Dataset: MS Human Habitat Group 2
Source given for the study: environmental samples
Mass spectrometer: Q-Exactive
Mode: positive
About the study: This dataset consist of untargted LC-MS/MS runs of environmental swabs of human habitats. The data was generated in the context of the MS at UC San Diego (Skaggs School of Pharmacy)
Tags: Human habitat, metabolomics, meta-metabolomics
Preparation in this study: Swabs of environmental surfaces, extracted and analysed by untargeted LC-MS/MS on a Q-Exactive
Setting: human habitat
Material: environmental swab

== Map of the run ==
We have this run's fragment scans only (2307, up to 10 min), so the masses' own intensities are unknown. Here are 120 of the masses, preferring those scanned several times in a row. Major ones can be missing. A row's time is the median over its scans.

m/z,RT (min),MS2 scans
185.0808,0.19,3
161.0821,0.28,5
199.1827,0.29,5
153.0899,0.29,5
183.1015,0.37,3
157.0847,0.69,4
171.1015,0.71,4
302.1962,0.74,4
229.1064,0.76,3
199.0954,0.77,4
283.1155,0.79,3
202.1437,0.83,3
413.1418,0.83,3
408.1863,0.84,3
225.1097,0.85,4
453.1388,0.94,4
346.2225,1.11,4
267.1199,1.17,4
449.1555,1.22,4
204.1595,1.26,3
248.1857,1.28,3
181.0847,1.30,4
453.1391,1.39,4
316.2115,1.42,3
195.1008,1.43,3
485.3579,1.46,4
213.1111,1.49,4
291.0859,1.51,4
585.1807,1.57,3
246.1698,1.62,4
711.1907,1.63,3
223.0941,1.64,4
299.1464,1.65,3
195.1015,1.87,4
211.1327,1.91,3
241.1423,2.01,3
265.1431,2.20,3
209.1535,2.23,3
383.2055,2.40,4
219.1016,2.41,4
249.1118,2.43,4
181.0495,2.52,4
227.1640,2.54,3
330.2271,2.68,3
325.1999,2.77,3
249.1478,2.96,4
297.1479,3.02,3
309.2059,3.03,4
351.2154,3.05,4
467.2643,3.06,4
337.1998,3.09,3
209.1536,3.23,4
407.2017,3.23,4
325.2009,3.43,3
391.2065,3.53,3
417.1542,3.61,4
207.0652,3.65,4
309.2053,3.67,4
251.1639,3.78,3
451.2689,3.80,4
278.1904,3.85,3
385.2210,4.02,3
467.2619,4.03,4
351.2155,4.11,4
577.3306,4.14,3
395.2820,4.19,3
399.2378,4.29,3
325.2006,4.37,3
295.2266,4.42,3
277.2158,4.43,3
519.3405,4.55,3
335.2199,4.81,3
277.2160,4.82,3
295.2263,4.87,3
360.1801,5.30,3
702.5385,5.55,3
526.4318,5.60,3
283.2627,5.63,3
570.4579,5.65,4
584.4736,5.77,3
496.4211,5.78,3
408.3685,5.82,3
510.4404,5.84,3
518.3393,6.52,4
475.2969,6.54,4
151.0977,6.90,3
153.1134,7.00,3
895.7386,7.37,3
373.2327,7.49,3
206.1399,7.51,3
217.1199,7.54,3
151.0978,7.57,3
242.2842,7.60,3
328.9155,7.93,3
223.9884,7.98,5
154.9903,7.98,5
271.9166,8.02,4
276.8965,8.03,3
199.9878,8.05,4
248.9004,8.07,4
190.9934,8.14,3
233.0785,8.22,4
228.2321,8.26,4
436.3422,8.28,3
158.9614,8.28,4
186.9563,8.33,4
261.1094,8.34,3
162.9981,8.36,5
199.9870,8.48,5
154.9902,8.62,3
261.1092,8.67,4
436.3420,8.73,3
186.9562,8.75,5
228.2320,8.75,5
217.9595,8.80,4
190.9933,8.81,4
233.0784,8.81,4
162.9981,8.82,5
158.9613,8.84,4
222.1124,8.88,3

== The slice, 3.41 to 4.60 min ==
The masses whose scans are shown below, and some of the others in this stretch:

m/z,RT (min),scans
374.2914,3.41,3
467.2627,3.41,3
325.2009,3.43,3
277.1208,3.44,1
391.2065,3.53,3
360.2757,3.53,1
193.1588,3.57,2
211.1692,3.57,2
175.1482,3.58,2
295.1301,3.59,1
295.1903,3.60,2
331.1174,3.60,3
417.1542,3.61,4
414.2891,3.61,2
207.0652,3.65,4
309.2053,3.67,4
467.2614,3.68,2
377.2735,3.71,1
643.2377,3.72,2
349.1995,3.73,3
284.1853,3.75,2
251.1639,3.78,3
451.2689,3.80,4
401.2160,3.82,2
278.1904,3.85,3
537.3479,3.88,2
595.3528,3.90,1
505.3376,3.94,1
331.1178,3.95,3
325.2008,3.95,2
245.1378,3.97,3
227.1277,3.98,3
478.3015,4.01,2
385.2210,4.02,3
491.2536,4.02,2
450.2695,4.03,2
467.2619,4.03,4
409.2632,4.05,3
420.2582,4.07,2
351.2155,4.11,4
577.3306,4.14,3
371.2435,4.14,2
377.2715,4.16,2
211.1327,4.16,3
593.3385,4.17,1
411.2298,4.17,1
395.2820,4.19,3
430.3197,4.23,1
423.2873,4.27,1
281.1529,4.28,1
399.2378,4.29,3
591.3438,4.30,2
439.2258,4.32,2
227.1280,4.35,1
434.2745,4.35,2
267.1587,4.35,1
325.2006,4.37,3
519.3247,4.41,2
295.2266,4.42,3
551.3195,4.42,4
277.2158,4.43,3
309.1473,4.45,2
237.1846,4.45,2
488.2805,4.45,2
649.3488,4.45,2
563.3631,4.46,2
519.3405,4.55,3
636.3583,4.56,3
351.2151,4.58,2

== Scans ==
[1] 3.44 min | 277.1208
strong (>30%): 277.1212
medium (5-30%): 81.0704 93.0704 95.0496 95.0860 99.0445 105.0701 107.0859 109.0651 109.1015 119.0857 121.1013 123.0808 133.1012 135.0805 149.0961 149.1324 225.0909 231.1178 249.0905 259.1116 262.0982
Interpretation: Mass differences fit H2O to 259.1116, C2H4 to 249.0905. Ranked ion formulas (unconfirmed): C19H17O2+ 0.86. Assuming C19H17O2+: fragment formulas: 259.1116 C19H15O+, 249.0905 C17H13O2+, 231.1178 C18H15+, 225.0909 C15H13O2+, 119.0857 C9H11+, 109.0651 C7H9O+, 107.0859 C8H11+, 105.0701 C8H9+, 99.0445 C5H7O2+, 95.0860 C7H11+, 95.0496 C6H7O+, 93.0704 C7H9+, 81.0704 C6H9+. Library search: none.

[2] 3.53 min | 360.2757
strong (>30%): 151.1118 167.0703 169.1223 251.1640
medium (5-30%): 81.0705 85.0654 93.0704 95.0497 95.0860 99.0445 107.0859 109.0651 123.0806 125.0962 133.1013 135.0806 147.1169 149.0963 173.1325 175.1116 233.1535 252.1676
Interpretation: Fragments with one fitting formula: 151.1118 C10H15O+, 147.1169 C11H15+, 109.0651 C7H9O+, 107.0859 C8H11+, 99.0445 C5H7O2+, 95.0860 C7H11+, 95.0497 C6H7O+, 93.0704 C7H9+, 85.0654 C5H9O+, 81.0705 C6H9+. Ranked ion formulas (unconfirmed): C19H38NO5+ 0.22. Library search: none.

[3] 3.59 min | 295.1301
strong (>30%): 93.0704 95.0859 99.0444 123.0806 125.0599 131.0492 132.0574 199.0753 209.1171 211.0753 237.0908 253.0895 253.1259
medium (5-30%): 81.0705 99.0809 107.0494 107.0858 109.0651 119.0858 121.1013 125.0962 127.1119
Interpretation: Fragments with one fitting formula: 127.1119 C8H15O+, 125.0599 C7H9O2+, 119.0858 C9H11+, 109.0651 C7H9O+, 107.0858 C8H11+, 107.0494 C7H7O+, 99.0809 C6H11O+, 99.0444 C5H7O2+, 95.0859 C7H11+, 93.0704 C7H9+, 81.0705 C6H9+. No formula scored well. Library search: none.

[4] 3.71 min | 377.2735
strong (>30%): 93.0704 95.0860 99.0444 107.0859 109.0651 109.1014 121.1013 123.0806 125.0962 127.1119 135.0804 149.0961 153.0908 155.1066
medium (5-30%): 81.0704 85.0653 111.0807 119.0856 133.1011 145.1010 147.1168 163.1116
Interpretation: Ranked ion formulas (unconfirmed): C20H41O4S+ 0.62. If right, neutral C20H40O4S, [M+H]+. Assuming C20H41O4S+: fragment formulas: 163.1116 C11H15O+, 155.1066 C9H15O2+, 153.0908 C9H13O2+, 147.1168 C11H15+, 145.1010 C11H13+, 127.1119 C8H15O+, 119.0856 C9H11+, 111.0807 C7H11O+, 109.1014 C8H13+, 109.0651 C7H9O+, 107.0859 C8H11+, 99.0444 C5H7O2+, 95.0860 C7H11+, 93.0704 C7H9+, 85.0653 C5H9O+, 81.0704 C6H9+. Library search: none.

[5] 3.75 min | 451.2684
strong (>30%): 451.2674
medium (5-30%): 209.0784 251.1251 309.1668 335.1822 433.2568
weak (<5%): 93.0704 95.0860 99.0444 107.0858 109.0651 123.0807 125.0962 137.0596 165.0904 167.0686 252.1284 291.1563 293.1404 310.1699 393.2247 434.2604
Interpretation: Fragments with one fitting formula: 109.0651 C7H9O+, 107.0858 C8H11+, 99.0444 C5H7O2+, 95.0860 C7H11+, 93.0704 C7H9+. Ranked ion formulas (unconfirmed): C23H40NaO7+ 0.27. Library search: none.

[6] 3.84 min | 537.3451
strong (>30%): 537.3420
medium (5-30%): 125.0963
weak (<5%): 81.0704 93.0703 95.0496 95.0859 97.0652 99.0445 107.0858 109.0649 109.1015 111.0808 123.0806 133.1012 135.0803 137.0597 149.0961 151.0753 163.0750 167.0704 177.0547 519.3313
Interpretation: Fragments with one fitting formula: 111.0808 C7H11O+, 109.1015 C8H13+, 109.0649 C7H9O+, 107.0858 C8H11+, 99.0445 C5H7O2+, 97.0652 C6H9O+, 95.0859 C7H11+, 95.0496 C6H7O+, 93.0703 C7H9+, 81.0704 C6H9+. No formula scored well. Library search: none.

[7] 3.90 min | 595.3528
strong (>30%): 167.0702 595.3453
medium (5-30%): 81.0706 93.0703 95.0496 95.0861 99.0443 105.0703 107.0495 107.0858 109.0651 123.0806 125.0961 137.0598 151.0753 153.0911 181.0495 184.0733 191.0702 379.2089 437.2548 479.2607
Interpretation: Fragments with one fitting formula: 109.0651 C7H9O+, 107.0858 C8H11+, 107.0495 C7H7O+, 105.0703 C8H9+, 99.0443 C5H7O2+, 95.0861 C7H11+, 95.0496 C6H7O+, 93.0703 C7H9+, 81.0706 C6H9+. Ranked ion formulas (unconfirmed): C38H47N2O4+ 0.35. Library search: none.

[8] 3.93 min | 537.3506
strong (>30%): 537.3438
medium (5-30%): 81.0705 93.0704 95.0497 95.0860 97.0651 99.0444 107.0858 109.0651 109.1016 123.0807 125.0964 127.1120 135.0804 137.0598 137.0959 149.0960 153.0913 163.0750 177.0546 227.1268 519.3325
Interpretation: Fragments with one fitting formula: 127.1120 C8H15O+, 109.1016 C8H13+, 109.0651 C7H9O+, 107.0858 C8H11+, 99.0444 C5H7O2+, 97.0651 C6H9O+, 95.0860 C7H11+, 95.0497 C6H7O+, 93.0704 C7H9+, 81.0705 C6H9+. No formula scored well. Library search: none.

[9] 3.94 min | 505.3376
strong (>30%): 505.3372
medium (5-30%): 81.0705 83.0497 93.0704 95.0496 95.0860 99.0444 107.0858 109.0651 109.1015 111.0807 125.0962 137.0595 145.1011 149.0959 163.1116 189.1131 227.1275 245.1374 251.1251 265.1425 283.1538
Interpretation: Fragments with one fitting formula: 145.1011 C11H13+, 111.0807 C7H11O+, 109.1015 C8H13+, 109.0651 C7H9O+, 107.0858 C8H11+, 99.0444 C5H7O2+, 95.0860 C7H11+, 95.0496 C6H7O+, 93.0704 C7H9+, 83.0497 C5H7O+, 81.0705 C6H9+. No formula scored well. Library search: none.

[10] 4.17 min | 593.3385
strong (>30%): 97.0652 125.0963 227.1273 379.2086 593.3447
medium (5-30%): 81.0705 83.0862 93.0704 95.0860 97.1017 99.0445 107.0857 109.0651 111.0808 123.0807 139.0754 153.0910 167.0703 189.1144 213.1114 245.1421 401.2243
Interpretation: Fragments with one fitting formula: 111.0808 C7H11O+, 109.0651 C7H9O+, 107.0857 C8H11+, 99.0445 C5H7O2+, 97.1017 C7H13+, 97.0652 C6H9O+, 95.0860 C7H11+, 93.0704 C7H9+, 83.0862 C6H11+, 81.0705 C6H9+. No formula scored well. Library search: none.

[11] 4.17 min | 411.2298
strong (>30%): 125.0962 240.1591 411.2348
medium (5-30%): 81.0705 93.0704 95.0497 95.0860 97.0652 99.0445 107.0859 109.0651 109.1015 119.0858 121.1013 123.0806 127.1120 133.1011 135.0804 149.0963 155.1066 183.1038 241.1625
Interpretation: Fragments with one fitting formula: 127.1120 C8H15O+, 119.0858 C9H11+, 109.1015 C8H13+, 109.0651 C7H9O+, 107.0859 C8H11+, 99.0445 C5H7O2+, 97.0652 C6H9O+, 95.0860 C7H11+, 95.0497 C6H7O+, 93.0704 C7H9+, 81.0705 C6H9+. Ranked ion formulas (unconfirmed): C21H35N2O4S+ 0.19. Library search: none.

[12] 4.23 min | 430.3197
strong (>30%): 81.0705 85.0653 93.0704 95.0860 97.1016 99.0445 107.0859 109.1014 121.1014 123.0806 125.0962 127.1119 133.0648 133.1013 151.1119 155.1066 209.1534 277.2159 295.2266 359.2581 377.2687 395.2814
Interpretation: Fragments with one fitting formula: 151.1119 C10H15O+, 127.1119 C8H15O+, 109.1014 C8H13+, 107.0859 C8H11+, 99.0445 C5H7O2+, 97.1016 C7H13+, 95.0860 C7H11+, 93.0704 C7H9+, 85.0653 C5H9O+, 81.0705 C6H9+. No formula scored well. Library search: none.

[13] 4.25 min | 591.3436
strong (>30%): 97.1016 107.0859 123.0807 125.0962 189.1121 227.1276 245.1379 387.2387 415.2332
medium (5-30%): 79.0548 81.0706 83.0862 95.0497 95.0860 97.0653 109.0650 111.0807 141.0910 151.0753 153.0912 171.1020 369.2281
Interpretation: Fragments with one fitting formula: 171.1020 C9H15O3+, 141.0910 C8H13O2+, 111.0807 C7H11O+, 109.0650 C7H9O+, 107.0859 C8H11+, 97.1016 C7H13+, 97.0653 C6H9O+, 95.0860 C7H11+, 95.0497 C6H7O+, 83.0862 C6H11+, 81.0706 C6H9+, 79.0548 C6H7+. No formula scored well. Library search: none.

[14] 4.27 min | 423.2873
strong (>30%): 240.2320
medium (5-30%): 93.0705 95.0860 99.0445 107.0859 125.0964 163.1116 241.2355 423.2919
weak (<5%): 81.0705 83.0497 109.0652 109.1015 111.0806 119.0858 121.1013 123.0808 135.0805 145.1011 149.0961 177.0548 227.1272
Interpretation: Best ion formula, uncertain: C20H43N2O5S+. This ion alone may not settle the call.
Assigned peaks: 423.2919 precursor | 240.2320 C15H30NO+ | 163.1116 C11H15O+ | 109.1015 C8H13+ | 109.0652 C7H9O+ | 107.0859 C8H11+ | 99.0445 C5H7O2+ | 95.0860 C7H11+ | 93.0705 C7H9+ | 81.0705 C6H9+

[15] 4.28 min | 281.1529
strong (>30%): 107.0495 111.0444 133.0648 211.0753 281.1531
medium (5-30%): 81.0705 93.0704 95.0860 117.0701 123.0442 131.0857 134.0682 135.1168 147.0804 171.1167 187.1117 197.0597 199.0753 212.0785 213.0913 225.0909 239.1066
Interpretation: Best ion formula, uncertain: C19H21O2+.
Assigned peaks: 281.1531 precursor | 239.1066 C16H15O2+ (loss of C3H6) | 225.0909 C15H13O2+ (loss of C4H8) | 213.0913 C14H13O2+ (loss of C5H8) | 211.0753 C14H11O2+ (loss of C5H10) | 199.0753 C13H11O2+ (loss of C6H10) | 197.0597 C13H9O2+ (loss of C6H12) | 187.1117 C13H15O+ (loss of C6H6O) | 171.1167 C13H15+ | 147.0804 C10H11O+ | 135.1168 C10H15+ | 133.0648 C9H9O+ | 131.0857 C10H11+ | 123.0442 C7H7O2+ | 117.0701 C9H9+ | 111.0444 C6H7O2+ | 107.0495 C7H7O+ | 95.0860 C7H11+ | 93.0704 C7H9+ | 81.0705 C6H9+

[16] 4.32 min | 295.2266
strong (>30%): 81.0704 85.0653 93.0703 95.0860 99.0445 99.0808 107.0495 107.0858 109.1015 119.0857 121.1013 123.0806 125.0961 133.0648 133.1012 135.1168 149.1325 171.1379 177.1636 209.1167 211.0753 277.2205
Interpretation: Likely formula C18H30O3 ([M+H]+, ion C18H31O3+).
Assigned peaks: 209.1167 C12H17O3+ (loss of C6H14) | 177.1636 C13H21+ | 171.1379 C10H19O2+ | 149.1325 C11H17+ | 135.1168 C10H15+ | 133.0648 C9H9O+ | 119.0857 C9H11+ | 109.1015 C8H13+ | 107.0858 C8H11+ | 107.0495 C7H7O+ | 99.0808 C6H11O+ | 99.0445 C5H7O2+ | 95.0860 C7H11+ | 93.0703 C7H9+ | 85.0653 C5H9O+ | 81.0704 C6H9+

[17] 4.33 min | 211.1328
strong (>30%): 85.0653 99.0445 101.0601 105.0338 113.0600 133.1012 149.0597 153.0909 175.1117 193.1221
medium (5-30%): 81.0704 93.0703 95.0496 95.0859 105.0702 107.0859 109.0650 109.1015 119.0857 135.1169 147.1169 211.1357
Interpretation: Ion formula C12H19O3+; adduct and structure open.
Assigned peaks: 193.1221 C12H17O2+ (loss of H2O) | 175.1117 C12H15O+ (loss of 2 H2O) | 153.0909 C9H13O2+ (loss of C3H6O) | 149.0597 C9H9O2+ | 147.1169 C11H15+ (loss of CH2O2 + H2O) | 135.1169 C10H15+ (loss of C2H4O3) | 119.0857 C9H11+ (loss of C3H8O3) | 113.0600 C6H9O2+ (loss of C6H10O) | 109.1015 C8H13+ | 109.0650 C7H9O+ | 107.0859 C8H11+ | 105.0702 C8H9+ | 105.0338 C7H5O+ | 101.0601 C5H9O2+ | 99.0445 C5H7O2+ | 95.0859 C7H11+ | 95.0496 C6H7O+ | 93.0703 C7H9+ | 85.0653 C5H9O+ | 81.0704 C6H9+

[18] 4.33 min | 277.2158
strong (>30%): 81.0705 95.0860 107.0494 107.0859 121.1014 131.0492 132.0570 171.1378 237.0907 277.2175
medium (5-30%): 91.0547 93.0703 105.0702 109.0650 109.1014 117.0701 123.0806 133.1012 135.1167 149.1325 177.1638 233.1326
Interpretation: Appears at about the same time as scan 16, and together they fit one molecule, C18H30O3, as [M+H]+ there and [M+H-H2O]+ here. The ion is then C18H29O2+.
Assigned peaks: 277.2175 precursor | 177.1638 C13H21+ | 171.1378 C10H19O2+ | 149.1325 C11H17+ | 135.1167 C10H15+ | 132.0570 C9H8O+• | 131.0492 C9H7O+ | 117.0701 C9H9+ | 109.1014 C8H13+ | 109.0650 C7H9O+ | 107.0859 C8H11+ | 107.0494 C7H7O+ | 105.0702 C8H9+ | 95.0860 C7H11+ | 93.0703 C7H9+ | 91.0547 C7H7+ | 81.0705 C6H9+

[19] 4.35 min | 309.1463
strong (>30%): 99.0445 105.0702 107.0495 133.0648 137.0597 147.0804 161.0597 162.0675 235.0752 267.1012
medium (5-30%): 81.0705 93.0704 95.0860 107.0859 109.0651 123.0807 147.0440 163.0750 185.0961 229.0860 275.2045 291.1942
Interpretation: Fragments with one fitting formula: 109.0651 C7H9O+, 107.0859 C8H11+, 107.0495 C7H7O+, 105.0702 C8H9+, 99.0445 C5H7O2+, 95.0860 C7H11+, 93.0704 C7H9+, 81.0705 C6H9+. No formula scored well. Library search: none.

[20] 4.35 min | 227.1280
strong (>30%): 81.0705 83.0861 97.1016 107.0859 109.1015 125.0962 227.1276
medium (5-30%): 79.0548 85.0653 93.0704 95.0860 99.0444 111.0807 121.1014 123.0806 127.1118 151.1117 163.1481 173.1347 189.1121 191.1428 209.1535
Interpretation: Ion formula C12H19O4+; adduct and structure open.
Assigned peaks: 227.1276 precursor | 189.1121 C9H17O4+ (loss of C3H2) | 151.1117 C10H15O+ (loss of C2H4O3) | 127.1118 C8H15O+ | 111.0807 C7H11O+ | 109.1015 C8H13+ | 107.0859 C8H11+ | 99.0444 C5H7O2+ | 97.1016 C7H13+ | 95.0860 C7H11+ | 93.0704 C7H9+ | 85.0653 C5H9O+ | 83.0861 C6H11+ | 81.0705 C6H9+ | 79.0548 C6H7+

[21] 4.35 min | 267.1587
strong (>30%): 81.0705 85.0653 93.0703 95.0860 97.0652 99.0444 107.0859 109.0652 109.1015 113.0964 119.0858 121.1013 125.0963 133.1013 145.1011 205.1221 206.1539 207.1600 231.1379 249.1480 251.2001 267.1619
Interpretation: Best ion formula, uncertain: C15H23O4+.
Assigned peaks: 267.1619 precursor | 249.1480 C15H21O3+ (loss of H2O) | 231.1379 C15H19O2+ (loss of 2 H2O) | 205.1221 C13H17O2+ (loss of C2H6O2) | 145.1011 C11H13+ | 119.0858 C9H11+ | 113.0964 C7H13O+ | 109.1015 C8H13+ | 109.0652 C7H9O+ | 107.0859 C8H11+ | 99.0444 C5H7O2+ | 97.0652 C6H9O+ | 95.0860 C7H11+ | 93.0703 C7H9+ | 85.0653 C5H9O+ | 81.0705 C6H9+

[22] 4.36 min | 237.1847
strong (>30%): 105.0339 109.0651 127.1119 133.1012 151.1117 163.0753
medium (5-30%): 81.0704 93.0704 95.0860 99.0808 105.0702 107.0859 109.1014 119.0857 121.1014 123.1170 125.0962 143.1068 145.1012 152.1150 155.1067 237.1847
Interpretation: Ion formula C15H25O2+; adduct and structure open.
Assigned peaks: 237.1847 precursor | 155.1067 C9H15O2+ (loss of C6H10) | 151.1117 C10H15O+ (loss of C5H10O) | 143.1068 C8H15O2+ (loss of C7H10) | 127.1119 C8H15O+ | 123.1170 C9H15+ | 119.0857 C9H11+ | 109.1014 C8H13+ | 109.0651 C7H9O+ | 107.0859 C8H11+ | 105.0702 C8H9+ | 105.0339 C7H5O+ | 99.0808 C6H11O+ | 95.0860 C7H11+ | 93.0704 C7H9+ | 81.0704 C6H9+

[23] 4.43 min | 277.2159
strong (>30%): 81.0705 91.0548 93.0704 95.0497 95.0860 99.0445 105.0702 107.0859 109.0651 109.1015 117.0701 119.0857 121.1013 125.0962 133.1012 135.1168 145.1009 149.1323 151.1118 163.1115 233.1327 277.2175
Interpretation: Comes out with scan 16, and together they fit one molecule, C18H30O3, as [M+H]+ there and [M+H-H2O]+ here. That would make the ion C18H29O2+.
Assigned peaks: 277.2175 precursor | 163.1115 C11H15O+ | 151.1118 C10H15O+ | 149.1323 C11H17+ | 145.1009 C11H13+ | 135.1168 C10H15+ | 119.0857 C9H11+ | 117.0701 C9H9+ | 109.1015 C8H13+ | 109.0651 C7H9O+ | 107.0859 C8H11+ | 105.0702 C8H9+ | 99.0445 C5H7O2+ | 95.0860 C7H11+ | 95.0497 C6H7O+ | 93.0704 C7H9+ | 91.0548 C7H7+ | 81.0705 C6H9+

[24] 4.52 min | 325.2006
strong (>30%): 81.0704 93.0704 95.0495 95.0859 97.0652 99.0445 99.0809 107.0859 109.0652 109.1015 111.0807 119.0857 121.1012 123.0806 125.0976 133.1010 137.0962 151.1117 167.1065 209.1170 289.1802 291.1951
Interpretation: Ion formula C18H29O5+; adduct and structure open.
Assigned peaks: 289.1802 C18H25O3+ (loss of 2 H2O) | 209.1170 C12H17O3+ | 167.1065 C10H15O2+ | 151.1117 C10H15O+ | 137.0962 C9H13O+ | 119.0857 C9H11+ | 111.0807 C7H11O+ | 109.1015 C8H13+ | 109.0652 C7H9O+ | 107.0859 C8H11+ | 99.0809 C6H11O+ | 99.0445 C5H7O2+ | 97.0652 C6H9O+ | 95.0859 C7H11+ | 95.0495 C6H7O+ | 93.0704 C7H9+ | 81.0704 C6H9+

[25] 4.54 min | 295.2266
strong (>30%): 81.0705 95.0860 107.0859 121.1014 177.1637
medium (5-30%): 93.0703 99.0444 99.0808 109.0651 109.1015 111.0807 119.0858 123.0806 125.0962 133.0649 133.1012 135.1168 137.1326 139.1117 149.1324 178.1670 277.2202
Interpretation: Likely formula C18H30O3 ([M+H]+, ion C18H31O3+).
Assigned peaks: 177.1637 C13H21+ | 149.1324 C11H17+ | 139.1117 C9H15O+ | 137.1326 C10H17+ | 135.1168 C10H15+ | 133.0649 C9H9O+ | 119.0858 C9H11+ | 111.0807 C7H11O+ | 109.1015 C8H13+ | 109.0651 C7H9O+ | 107.0859 C8H11+ | 99.0808 C6H11O+ | 99.0444 C5H7O2+ | 95.0860 C7H11+ | 93.0703 C7H9+ | 81.0705 C6H9+

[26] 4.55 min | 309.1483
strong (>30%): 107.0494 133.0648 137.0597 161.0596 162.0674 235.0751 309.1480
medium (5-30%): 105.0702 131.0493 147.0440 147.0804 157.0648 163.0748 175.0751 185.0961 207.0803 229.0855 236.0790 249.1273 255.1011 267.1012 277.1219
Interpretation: Ion formula C20H21O3+; adduct and structure open.
Assigned peaks: 309.1480 precursor | 277.1219 C19H17O2+ (loss of CH4O) | 267.1012 C17H15O3+ (loss of C3H6) | 255.1011 C16H15O3+ (loss of C4H6) | 249.1273 C18H17O+ (loss of C2H4O2) | 235.0751 C16H11O2+ (loss of C4H10O) | 229.0855 C14H13O3+ (loss of C6H8) | 207.0803 C15H11O+ | 185.0961 C13H13O+ | 175.0751 C11H11O2+ | 163.0748 C10H11O2+ | 162.0674 C10H10O2+• | 161.0596 C10H9O2+ | 157.0648 C11H9O+ | 147.0804 C10H11O+ | 147.0440 C9H7O2+ | 137.0597 C8H9O2+ | 133.0648 C9H9O+ | 131.0493 C9H7O+ | 107.0494 C7H7O+ | 105.0702 C8H9+

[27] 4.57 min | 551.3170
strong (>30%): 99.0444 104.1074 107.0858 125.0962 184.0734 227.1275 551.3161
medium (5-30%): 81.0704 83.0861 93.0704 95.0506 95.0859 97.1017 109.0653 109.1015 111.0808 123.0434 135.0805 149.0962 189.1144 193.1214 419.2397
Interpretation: Fragments with one fitting formula: 111.0808 C7H11O+, 109.1015 C8H13+, 109.0653 C7H9O+, 107.0858 C8H11+, 104.1074 C5H14NO+, 99.0444 C5H7O2+, 97.1017 C7H13+, 95.0859 C7H11+, 93.0704 C7H9+, 83.0861 C6H11+, 81.0704 C6H9+. No formula scored well. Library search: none.

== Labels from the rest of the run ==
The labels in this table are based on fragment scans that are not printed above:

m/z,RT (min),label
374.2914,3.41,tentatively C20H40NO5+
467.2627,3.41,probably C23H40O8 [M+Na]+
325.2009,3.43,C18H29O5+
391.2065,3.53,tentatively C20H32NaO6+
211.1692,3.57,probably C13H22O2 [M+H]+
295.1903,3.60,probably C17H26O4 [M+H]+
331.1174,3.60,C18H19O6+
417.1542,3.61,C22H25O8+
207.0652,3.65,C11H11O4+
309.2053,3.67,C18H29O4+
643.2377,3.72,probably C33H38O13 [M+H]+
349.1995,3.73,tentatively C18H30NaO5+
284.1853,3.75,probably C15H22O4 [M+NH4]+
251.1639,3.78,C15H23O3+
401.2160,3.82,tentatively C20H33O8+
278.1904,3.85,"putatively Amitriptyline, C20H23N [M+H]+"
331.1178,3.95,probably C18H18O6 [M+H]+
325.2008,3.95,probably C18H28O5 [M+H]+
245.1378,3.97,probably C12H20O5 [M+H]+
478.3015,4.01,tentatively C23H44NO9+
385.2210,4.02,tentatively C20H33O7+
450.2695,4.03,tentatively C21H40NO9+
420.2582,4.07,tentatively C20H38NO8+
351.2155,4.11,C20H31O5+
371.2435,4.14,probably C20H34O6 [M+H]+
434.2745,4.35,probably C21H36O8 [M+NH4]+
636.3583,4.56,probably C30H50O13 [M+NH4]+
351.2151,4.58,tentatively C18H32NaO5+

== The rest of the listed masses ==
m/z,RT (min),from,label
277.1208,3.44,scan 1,no label
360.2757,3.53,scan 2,no label
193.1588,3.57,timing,probably [M+H-H2O]+ of the molecule that gives 211.1692 (C13H22O2)
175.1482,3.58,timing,probably [M+H-2H2O]+ of the molecule that gives 211.1692 (C13H22O2)
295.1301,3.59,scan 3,no label
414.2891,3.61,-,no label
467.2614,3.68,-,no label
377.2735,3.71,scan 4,no label
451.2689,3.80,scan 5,no label
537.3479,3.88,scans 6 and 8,no label
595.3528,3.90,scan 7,no label
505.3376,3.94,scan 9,no label
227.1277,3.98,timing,probably [M+H-H2O]+ of the molecule that gives 245.1378 (C12H20O5)
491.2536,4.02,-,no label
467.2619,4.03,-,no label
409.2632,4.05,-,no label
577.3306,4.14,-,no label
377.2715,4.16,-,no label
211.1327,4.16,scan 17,C12H19O3+
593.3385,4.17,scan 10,no label
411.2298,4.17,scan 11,no label
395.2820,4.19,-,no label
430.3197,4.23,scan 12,no label
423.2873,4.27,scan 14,tentatively C20H43N2O5S+
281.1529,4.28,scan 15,tentatively C19H21O2+
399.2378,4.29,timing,probably [M+H-H2O]+ of the molecule that gives 434.2745 (C21H36O8)
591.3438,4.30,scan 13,no label
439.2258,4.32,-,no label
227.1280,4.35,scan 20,C12H19O4+
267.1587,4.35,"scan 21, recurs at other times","tentatively C15H23O4+ (perhaps background, or a peak's tail)"
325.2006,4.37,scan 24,C18H29O5+
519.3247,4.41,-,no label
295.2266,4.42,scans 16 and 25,probably C18H30O3 [M+H]+
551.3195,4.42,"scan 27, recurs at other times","no label (perhaps background, or a peak's tail)"
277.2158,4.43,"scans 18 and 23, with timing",probably [M+H-H2O]+ of the molecule that gives 295.2266 (C18H30O3)
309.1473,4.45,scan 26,C20H21O3+
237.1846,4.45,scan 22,C15H25O2+
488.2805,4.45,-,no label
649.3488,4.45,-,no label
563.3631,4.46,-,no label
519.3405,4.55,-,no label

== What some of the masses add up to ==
- At 3.57 min, 3 masses probably come from one molecule, C13H22O2: 211.1692 [M+H]+, 193.1588 [M+H-H2O]+ and 175.1482 [M+H-2H2O]+.
- At 3.97 min, 2 masses probably come from one molecule, C12H20O5: 245.1378 [M+H]+ and 227.1277 [M+H-H2O]+.
- At 4.35 min, 2 masses probably come from one molecule, C21H36O8: 434.2745 [M+NH4]+ and 399.2378 [M+H-H2O]+.
- At 4.42 min, 2 masses probably come from one molecule, C18H30O3: 295.2266 [M+H]+ and 277.2158 [M+H-H2O]+.